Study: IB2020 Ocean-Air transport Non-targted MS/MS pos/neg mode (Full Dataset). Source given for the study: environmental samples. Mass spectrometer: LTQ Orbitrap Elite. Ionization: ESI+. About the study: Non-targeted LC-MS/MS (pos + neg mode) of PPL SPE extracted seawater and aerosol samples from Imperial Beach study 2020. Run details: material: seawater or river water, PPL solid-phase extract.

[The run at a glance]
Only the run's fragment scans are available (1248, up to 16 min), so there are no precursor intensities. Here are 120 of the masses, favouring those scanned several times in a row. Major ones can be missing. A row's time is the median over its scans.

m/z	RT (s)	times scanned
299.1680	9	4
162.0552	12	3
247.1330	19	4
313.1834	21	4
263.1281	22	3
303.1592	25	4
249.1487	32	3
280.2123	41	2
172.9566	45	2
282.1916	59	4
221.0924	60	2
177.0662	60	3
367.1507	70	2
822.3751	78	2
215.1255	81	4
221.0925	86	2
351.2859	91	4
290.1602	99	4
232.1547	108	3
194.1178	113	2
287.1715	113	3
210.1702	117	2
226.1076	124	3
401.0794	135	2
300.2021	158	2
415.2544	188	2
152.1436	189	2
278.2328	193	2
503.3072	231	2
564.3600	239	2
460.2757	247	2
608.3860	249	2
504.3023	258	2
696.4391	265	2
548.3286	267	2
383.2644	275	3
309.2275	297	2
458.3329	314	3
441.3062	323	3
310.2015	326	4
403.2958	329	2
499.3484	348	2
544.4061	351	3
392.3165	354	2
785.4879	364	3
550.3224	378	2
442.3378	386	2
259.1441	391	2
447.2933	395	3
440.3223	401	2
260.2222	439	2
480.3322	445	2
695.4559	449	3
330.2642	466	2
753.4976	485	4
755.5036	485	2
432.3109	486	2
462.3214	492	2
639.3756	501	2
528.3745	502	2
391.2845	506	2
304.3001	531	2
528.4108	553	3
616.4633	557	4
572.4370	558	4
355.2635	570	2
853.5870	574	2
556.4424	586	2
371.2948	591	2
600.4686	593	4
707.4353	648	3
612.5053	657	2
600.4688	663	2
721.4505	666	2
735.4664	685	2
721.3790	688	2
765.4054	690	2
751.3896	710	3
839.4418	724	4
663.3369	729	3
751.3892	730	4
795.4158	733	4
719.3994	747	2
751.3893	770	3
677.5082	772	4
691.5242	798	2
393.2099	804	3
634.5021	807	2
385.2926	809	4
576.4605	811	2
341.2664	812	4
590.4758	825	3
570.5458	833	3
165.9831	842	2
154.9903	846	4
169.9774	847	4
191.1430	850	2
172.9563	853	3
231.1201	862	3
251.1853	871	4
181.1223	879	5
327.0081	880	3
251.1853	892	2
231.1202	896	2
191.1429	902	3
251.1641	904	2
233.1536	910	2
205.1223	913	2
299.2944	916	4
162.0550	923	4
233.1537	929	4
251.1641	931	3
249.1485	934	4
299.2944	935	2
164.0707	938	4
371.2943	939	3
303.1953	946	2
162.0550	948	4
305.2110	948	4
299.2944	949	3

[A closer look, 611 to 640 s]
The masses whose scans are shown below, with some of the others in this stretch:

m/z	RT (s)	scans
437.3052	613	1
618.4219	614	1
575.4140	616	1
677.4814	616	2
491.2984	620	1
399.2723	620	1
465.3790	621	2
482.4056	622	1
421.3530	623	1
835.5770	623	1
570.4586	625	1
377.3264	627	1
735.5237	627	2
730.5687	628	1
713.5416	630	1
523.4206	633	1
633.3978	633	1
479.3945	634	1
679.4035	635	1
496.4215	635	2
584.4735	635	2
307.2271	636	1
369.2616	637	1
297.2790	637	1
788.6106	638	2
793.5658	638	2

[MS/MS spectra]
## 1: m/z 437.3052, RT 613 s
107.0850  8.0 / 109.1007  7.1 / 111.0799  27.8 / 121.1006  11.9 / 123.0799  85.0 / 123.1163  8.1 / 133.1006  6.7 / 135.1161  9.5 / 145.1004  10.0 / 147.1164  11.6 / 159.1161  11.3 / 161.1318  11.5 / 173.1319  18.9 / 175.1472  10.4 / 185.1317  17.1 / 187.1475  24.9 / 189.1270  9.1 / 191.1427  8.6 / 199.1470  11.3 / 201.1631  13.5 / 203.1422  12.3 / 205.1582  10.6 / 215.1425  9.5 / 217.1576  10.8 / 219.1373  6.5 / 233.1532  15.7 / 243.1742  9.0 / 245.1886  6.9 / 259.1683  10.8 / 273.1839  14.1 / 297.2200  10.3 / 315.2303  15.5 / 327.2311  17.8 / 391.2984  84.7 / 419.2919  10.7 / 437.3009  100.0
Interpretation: The ion is C29H41O3+.
Annotated peaks: 107.0850 C8H11+; 109.1007 C8H13+; 111.0799 C7H11O+; 121.1006 C9H13+; 123.0799 C8H11O+; 123.1163 C9H15+; 133.1006 C10H13+; 135.1161 C10H15+; 145.1004 C11H13+; 147.1164 C11H15+; 159.1161 C12H15+; 161.1318 C12H17+; 173.1319 C13H17+; 175.1472 C13H19+; 185.1317 C14H17+; 187.1475 C14H19+; 189.1270 C13H17O+; 191.1427 C13H19O+; 199.1470 C15H19+; 201.1631 C15H21+; 203.1422 C14H19O+; 205.1582 C14H21O+; 215.1425 C15H19O+; 217.1576 C15H21O+; 219.1373 C14H19O2+; 233.1532 C15H21O2+; 243.1742 C17H23O+; 245.1886 C17H25O+; 259.1683 C17H23O2+; 273.1839 C18H25O2+; 297.2200 C21H29O+; 315.2303 C21H31O2+; 327.2311 C22H31O2+; 391.2984 C28H39O+; 419.2919 C29H39O2+; 437.3009 precursor

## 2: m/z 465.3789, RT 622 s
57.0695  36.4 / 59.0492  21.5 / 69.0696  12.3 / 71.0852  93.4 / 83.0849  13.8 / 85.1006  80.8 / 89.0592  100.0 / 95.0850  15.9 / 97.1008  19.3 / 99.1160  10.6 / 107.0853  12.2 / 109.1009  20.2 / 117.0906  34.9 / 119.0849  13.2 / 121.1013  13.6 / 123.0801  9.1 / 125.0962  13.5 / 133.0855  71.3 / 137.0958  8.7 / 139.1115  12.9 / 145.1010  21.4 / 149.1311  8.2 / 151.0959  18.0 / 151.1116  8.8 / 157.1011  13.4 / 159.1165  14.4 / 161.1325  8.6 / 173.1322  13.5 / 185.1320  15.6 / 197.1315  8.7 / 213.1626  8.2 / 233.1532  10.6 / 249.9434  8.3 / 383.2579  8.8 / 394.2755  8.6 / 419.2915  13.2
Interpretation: Likely formula C25H52O7 ([M+H]+, ion C25H53O7+).
Annotated peaks: 57.0695 C4H9+; 59.0492 C3H7O+; 69.0696 C5H9+; 71.0852 C5H11+; 83.0849 C6H11+; 85.1006 C6H13+; 95.0850 C7H11+; 97.1008 C7H13+; 99.1160 C7H15+; 107.0853 C8H11+; 109.1009 C8H13+; 117.0906 C6H13O2+; 119.0849 C9H11+; 121.1013 C9H13+; 123.0801 C8H11O+; 125.0962 C8H13O+; 137.0958 C9H13O+; 139.1115 C9H15O+; 145.1010 C11H13+; 149.1311 C11H17+; 151.0959 C6H15O4+; 151.1116 C10H15O+; 157.1011 C12H13+; 159.1165 C12H15+; 161.1325 C12H17+; 173.1322 C13H17+; 185.1320 C14H17+; 197.1315 C15H17+; 213.1626 C16H21+; 233.1532 C15H21O2+
Ranked candidates for C25H52O7 [M+H]+: 0.38 CCCCCCCCCCCCCOCCOCCOCCOCCOCCOCCO; 0.06 CCCCCCCCCCCCCCOCC(O)COCCOCCOCCOCCO; 0.56 none of these

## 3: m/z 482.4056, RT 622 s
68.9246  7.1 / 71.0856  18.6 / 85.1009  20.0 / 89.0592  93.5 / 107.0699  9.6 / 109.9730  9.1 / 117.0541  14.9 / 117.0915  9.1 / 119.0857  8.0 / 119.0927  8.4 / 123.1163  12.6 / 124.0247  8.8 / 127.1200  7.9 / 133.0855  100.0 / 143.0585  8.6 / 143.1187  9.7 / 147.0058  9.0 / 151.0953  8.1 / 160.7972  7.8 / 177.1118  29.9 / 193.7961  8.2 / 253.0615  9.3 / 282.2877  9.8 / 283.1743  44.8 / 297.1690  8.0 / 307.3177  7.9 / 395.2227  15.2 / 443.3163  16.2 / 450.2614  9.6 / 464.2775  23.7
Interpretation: Likely formula C25H52O7 ([M+NH4]+, ion C25H56NO7+). Likely class: Organooxygen compounds. This scan alone may not settle the call.
Annotated peaks: 71.0856 C5H11+; 85.1009 C6H13+; 107.0699 C4H11O3+; 117.0541 C5H9O3+; 117.0915 C6H13O2+; 119.0857 C9H11+; 123.1163 C9H15+; 151.0953 C6H15O4+; 283.1743 C12H27O7+
Ranked candidates for C25H52O7 [M+NH4]+: 0.22 CCCCCCCCCCCCCOCCOCCOCCOCCOCCOCCO; 0.06 CCCCCCCCCCCC(C)OCCOCCOCCOCCOCCOCCO (in silico); 0.72 none of these

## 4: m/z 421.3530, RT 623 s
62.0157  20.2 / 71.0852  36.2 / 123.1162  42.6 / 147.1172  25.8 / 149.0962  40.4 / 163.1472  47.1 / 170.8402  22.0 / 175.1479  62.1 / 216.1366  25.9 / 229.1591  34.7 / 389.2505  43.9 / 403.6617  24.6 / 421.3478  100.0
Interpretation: Likely formula C23H48O6 ([M+H]+, ion C23H49O6+). Likely class: Organooxygen compounds. This scan alone may not settle the call.
Annotated peaks: 71.0852 C5H11+; 123.1162 C9H15+; 147.1172 C11H15+; 149.0962 C10H13O+; 163.1472 C12H19+; 175.1479 C13H19+; 421.3478 precursor
Ranked candidates for C23H48O6 [M+H]+: 0.27 2-[2-[2-[2-(2-tridecoxyethoxy)ethoxy]ethoxy]ethoxy]ethanol, CCCCCCCCCCCCCOCCOCCOCCOCCOCCO; 0.04 CC(C)CCCCCCCCCCOCCOCCOCCOCCOCCO; 0.69 none of these

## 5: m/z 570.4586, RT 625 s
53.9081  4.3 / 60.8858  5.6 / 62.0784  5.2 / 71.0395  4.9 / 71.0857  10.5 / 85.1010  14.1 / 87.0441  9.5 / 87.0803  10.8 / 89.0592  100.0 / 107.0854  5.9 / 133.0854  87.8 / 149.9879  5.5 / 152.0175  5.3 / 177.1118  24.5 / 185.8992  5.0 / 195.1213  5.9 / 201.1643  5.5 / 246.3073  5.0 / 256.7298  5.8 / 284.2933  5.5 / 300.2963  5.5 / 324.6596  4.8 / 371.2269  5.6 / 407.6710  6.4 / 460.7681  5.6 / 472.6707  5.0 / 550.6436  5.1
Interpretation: Likely formula C29H60O9 ([M+NH4]+, ion C29H64NO9+). Likely class: Organooxygen compounds.
Annotated peaks: 71.0857 C5H11+; 85.1010 C6H13+; 87.0441 C4H7O2+; 87.0803 C5H11O+; 89.0592 C4H9O2+; 107.0854 C8H11+; 133.0854 C6H13O3+; 152.0175 C3H6NO6+; 177.1118 C8H17O4+; 195.1213 C8H19O5+; 284.2933 C18H38NO+; 371.2269 C16H35O9+
Ranked candidates for C29H60O9 [M+NH4]+: 0.12 CCCCCCCCCCCCCOCCOCCOCCOCCOCCOCCOCCOCCO; 0.10 CCCCCCCCCCCC(C)OCCOCCOCCOCCOCCOCCOCCOCCO; 0.05 CCCCCCCCCCOCCOCCOCCOCCOCCOCCOCCOCCOC(C)C; 0.03 CC(C)CCCCCCCCCCOCCOCCOCCOCCOCCOCCOCCOCCO; 0.70 none of these

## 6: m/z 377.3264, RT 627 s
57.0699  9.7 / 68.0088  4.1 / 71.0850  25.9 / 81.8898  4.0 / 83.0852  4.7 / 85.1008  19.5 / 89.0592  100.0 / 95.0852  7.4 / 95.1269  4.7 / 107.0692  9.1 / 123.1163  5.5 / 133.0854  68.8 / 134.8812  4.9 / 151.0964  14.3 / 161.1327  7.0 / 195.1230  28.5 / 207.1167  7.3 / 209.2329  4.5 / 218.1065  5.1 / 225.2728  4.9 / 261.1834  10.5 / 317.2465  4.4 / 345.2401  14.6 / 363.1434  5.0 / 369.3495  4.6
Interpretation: [M+H]+ of C21H44O5; a weak lead is 2-[2-[2-(2-tridecoxyethoxy)ethoxy]ethoxy]ethanol, CCCCCCCCCCCCCOCCOCCOCCOCCO or something close to it. Likely class: Organooxygen compounds.
Annotated peaks: 57.0699 C4H9+; 71.0850 C5H11+; 83.0852 C6H11+; 85.1008 C6H13+; 95.0852 C7H11+; 107.0692 C4H11O3+; 123.1163 C9H15+; 151.0964 C6H15O4+; 161.1327 C12H17+

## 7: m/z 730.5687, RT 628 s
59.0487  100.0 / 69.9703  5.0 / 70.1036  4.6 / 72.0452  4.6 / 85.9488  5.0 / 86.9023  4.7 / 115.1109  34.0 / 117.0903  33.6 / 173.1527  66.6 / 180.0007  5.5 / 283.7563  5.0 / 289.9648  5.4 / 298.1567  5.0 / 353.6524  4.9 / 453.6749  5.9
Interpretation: Likely formula C37H76O12 ([M+NH4]+, ion C37H80NO12+). Likely class: Organooxygen compounds.
Annotated peaks: 59.0487 C3H7O+; 115.1109 C7H15O+; 117.0903 C6H13O2+; 173.1527 C10H21O2+
Ranked candidates for C37H76O12 [M+NH4]+: 0.35 CCCCOCC(C)OCC(C)OCC(C)OCC(C)OCC(C)OCC(C)OCC(C)OCC(C)OCC(C)OCC(C)OCC(C)O; 0.20 CCCCOC(C)COC(C)COC(C)COC(C)COC(C)COC(C)COC(C)COC(C)COC(C)COC(C)COC(C)CO; 0.03 CCCCOCCCOCCCOCCCOCCCOCCCOCCCOCCCOCCCOCCCOCCCOCCCO; 0.42 none of these

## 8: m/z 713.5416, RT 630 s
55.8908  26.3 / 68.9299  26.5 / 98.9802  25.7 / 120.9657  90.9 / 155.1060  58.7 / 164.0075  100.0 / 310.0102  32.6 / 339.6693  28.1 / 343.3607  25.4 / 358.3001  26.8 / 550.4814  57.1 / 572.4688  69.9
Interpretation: Ion formula probably C37H77O12+. This scan alone may not settle the call.

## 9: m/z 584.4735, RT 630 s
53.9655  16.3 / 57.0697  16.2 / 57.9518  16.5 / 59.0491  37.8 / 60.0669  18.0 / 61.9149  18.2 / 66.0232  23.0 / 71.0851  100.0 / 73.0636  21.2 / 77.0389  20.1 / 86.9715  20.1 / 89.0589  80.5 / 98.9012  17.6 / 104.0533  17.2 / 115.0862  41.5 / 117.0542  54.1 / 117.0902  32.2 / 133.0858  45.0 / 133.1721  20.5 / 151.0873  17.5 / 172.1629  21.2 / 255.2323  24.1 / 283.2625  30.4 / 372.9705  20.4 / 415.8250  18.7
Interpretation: Likely formula C30H62O9 ([M+NH4]+, ion C30H66NO9+).
Annotated peaks: 57.0697 C4H9+; 59.0491 C3H7O+; 71.0851 C5H11+; 73.0636 C4H9O+; 77.0389 C6H5+; 89.0589 C4H9O2+; 117.0542 C5H9O3+; 117.0902 C6H13O2+; 133.0858 C6H13O3+; 283.2625 C18H35O2+
Ranked candidates for C30H62O9 [M+NH4]+: 0.38 CCCCCCCCCCCCCCOCCOCCOCCOCCOCCOCCOCCOCCO; 0.07 CCCCCCCCOCCOCCOCCOCCOCCOCCOCCOOCCCCCCCC; 0.06 CCCCCCCOCCOCCOCCOCCOCCOCCOCCOCCOCCCCCCC; 0.04 CCCCCCCCOCCOCCOCCOCCOCCOCCOCCOCCOCCCCCC; 0.03 CCCCCCCCCCCCOCCOCCOCCOCCOCCOCCOCCOCCOCC; 0.42 none of these

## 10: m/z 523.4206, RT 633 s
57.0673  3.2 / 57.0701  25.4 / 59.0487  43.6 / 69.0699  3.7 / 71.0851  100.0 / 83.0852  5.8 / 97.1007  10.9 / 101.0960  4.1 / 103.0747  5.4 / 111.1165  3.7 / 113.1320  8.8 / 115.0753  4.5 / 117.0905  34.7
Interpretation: Ion formula probably C28H59O8+.
Annotated peaks: 57.0701 C4H9+; 59.0487 C3H7O+; 71.0851 C5H11+; 83.0852 C6H11+; 97.1007 C7H13+; 101.0960 C6H13O+; 103.0747 C5H11O2+; 113.1320 C8H17+; 115.0753 C6H11O2+; 117.0905 C6H13O2+

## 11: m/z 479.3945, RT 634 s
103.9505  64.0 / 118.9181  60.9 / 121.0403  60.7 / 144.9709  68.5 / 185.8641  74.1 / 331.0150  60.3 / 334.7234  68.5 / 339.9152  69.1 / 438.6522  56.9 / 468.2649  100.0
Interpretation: The ion is C26H55O7+. This scan alone may not settle the call.

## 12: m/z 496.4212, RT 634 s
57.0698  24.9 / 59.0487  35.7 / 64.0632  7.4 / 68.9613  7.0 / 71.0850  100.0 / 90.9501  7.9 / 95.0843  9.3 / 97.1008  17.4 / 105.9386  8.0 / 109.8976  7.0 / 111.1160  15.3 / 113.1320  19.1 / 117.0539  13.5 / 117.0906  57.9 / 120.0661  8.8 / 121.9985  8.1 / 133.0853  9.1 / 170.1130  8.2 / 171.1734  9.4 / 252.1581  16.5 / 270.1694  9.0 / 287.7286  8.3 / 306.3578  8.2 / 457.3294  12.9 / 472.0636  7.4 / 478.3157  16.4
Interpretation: Likely formula C26H54O7 ([M+NH4]+, ion C26H58NO7+). Likely class: Organooxygen compounds.
Annotated peaks: 57.0698 C4H9+; 59.0487 C3H7O+; 71.0850 C5H11+; 95.0843 C7H11+; 97.1008 C7H13+; 111.1160 C8H15+; 113.1320 C8H17+; 117.0539 C5H9O3+; 117.0906 C6H13O2+; 171.1734 C11H23O+
Ranked candidates for C26H54O7 [M+NH4]+: 0.14 CCCCCCCCOCC(C)OCC(C)OCC(C)OCC(C)OCC(C)OCC(C)O (in silico); 0.06 CCCCC(CC)COCC(C)OCC(C)OCC(C)OCC(C)OCC(C)OCC(C)O (in silico); 0.04 CCCCCCCCOC(C)COC(C)COC(C)COC(C)COC(C)COC(C)CO; 0.76 none of these

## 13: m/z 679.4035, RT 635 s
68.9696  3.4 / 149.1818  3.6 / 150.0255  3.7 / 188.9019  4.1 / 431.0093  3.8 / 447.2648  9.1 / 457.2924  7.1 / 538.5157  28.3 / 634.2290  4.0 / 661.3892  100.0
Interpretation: Ion formula probably C35H60NaO11+.
Annotated peaks: 661.3892 C35H58NaO10+

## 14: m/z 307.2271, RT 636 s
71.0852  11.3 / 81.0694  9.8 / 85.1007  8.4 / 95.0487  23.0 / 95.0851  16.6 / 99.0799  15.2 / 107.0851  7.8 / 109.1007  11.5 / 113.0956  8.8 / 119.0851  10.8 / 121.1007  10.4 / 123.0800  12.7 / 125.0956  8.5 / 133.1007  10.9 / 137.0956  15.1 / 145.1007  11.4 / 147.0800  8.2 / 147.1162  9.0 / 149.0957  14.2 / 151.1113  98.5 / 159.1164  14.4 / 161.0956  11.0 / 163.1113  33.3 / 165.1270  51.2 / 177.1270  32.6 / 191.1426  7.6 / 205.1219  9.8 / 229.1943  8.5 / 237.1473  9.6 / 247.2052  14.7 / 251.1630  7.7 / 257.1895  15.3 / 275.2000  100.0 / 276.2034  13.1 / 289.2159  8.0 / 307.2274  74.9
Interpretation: The ion is C19H31O3+.
Annotated peaks: 71.0852 C5H11+; 81.0694 C6H9+; 85.1007 C6H13+; 95.0487 C6H7O+; 95.0851 C7H11+; 99.0799 C6H11O+; 107.0851 C8H11+; 109.1007 C8H13+; 113.0956 C7H13O+; 119.0851 C9H11+; 121.1007 C9H13+; 123.0800 C8H11O+; 125.0956 C8H13O+; 133.1007 C10H13+; 137.0956 C9H13O+; 145.1007 C11H13+; 147.0800 C10H11O+; 147.1162 C11H15+; 149.0957 C10H13O+; 151.1113 C10H15O+; 159.1164 C12H15+; 161.0956 C11H13O+; 163.1113 C11H15O+; 165.1270 C11H17O+; 177.1270 C12H17O+; 191.1426 C13H19O+; 205.1219 C13H17O2+; 229.1943 C17H25+; 237.1473 C14H21O3+; 247.2052 C17H27O+; 251.1630 C15H23O3+; 257.1895 C18H25O+; 275.2000 C18H27O2+; 289.2159 C19H29O2+; 307.2274 precursor

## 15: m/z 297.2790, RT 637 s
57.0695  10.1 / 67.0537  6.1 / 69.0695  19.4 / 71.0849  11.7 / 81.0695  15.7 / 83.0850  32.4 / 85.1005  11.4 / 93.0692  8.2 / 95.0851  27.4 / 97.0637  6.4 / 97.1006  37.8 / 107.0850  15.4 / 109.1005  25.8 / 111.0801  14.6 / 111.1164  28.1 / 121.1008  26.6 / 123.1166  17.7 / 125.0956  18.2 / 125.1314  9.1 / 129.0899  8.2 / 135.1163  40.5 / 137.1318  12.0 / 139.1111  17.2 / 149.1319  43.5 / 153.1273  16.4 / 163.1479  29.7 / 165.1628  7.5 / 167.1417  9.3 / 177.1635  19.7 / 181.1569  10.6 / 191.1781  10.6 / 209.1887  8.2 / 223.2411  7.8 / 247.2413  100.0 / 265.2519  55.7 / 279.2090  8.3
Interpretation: Likely formula C19H36O2 ([M+H]+, ion C19H37O2+). Likely class: Fatty Acyls.
Annotated peaks: 57.0695 C4H9+; 67.0537 C5H7+; 69.0695 C5H9+; 71.0849 C5H11+; 81.0695 C6H9+; 83.0850 C6H11+; 85.1005 C6H13+; 93.0692 C7H9+; 95.0851 C7H11+; 97.0637 C6H9O+; 97.1006 C7H13+; 107.0850 C8H11+; 109.1005 C8H13+; 111.0801 C7H11O+; 111.1164 C8H15+; 121.1008 C9H13+; 123.1166 C9H15+; 125.0956 C8H13O+; 125.1314 C9H17+; 129.0899 C7H13O2+; 135.1163 C10H15+; 137.1318 C10H17+; 139.1111 C9H15O+; 149.1319 C11H17+; 153.1273 C10H17O+; 163.1479 C12H19+; 165.1628 C12H21+; 167.1417 C11H19O+; 209.1887 C14H25O+; 223.2411 C16H31+; 247.2413 C18H31+; 265.2519 C18H33O+

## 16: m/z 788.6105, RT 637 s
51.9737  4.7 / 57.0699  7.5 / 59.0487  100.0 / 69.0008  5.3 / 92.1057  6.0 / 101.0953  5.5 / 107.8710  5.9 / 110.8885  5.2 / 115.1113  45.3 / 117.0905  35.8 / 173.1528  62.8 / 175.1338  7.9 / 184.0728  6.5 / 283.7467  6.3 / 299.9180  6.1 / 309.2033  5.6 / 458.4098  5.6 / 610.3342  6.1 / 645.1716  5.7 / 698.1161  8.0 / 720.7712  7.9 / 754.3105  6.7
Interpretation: Likely formula C40H82O13 ([M+NH4]+, ion C40H86NO13+). Likely class: Organooxygen compounds.
Annotated peaks: 57.0699 C4H9+; 59.0487 C3H7O+; 101.0953 C6H13O+; 115.1113 C7H15O+; 117.0905 C6H13O2+; 173.1528 C10H21O2+
Ranked candidates for C40H82O13 [M+NH4]+: 0.40 CCCCOCC(C)OCC(C)OCC(C)OCC(C)OCC(C)OCC(C)OCC(C)OCC(C)OCC(C)OCC(C)OCC(C)OCC(C)O; 0.26 CCCCOC(C)COC(C)COC(C)COC(C)COC(C)COC(C)COC(C)COC(C)COC(C)COC(C)COC(C)COC(C)CO; 0.34 none of these

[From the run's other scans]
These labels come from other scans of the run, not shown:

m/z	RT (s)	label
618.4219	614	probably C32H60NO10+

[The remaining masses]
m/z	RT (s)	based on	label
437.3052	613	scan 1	C29H41O3+
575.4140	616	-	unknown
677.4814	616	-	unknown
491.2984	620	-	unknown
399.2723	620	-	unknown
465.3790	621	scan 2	probably C25H52O7 [M+H]+
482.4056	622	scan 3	probably C25H52O7 [M+NH4]+
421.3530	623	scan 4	probably C23H48O6 [M+H]+
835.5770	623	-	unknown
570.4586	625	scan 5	probably C29H60O9 [M+NH4]+
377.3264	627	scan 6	tentatively 2-[2-[2-(2-tridecoxyethoxy)ethoxy]ethoxy]ethanol or an isomer, C21H44O5 [M+H]+, usually a lab contaminant
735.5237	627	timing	probably [M+Na]+ of the molecule that gives 730.5687 (C37H76O12)
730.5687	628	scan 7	probably C37H76O12 [M+NH4]+
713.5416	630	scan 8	tentatively C37H77O12+
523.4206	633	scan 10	tentatively C28H59O8+
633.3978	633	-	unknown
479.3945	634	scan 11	probably C26H55O7+
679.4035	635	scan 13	tentatively C35H60NaO11+
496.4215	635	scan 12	probably C26H54O7 [M+NH4]+
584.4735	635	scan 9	probably C30H62O9 [M+NH4]+
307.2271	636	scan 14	C19H31O3+
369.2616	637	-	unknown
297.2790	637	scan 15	probably C19H36O2 [M+H]+
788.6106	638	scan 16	probably C40H82O13 [M+NH4]+
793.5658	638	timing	probably [M+Na]+ of the molecule that gives 788.6106 (C40H82O13)

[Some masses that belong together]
- At 628 s, 2 masses probably come from one molecule, C37H76O12: 730.5687 [M+NH4]+ and 735.5237 [M+Na]+.
- At 638 s, 2 masses probably come from one molecule, C40H82O13: 788.6106 [M+NH4]+ and 793.5658 [M+Na]+.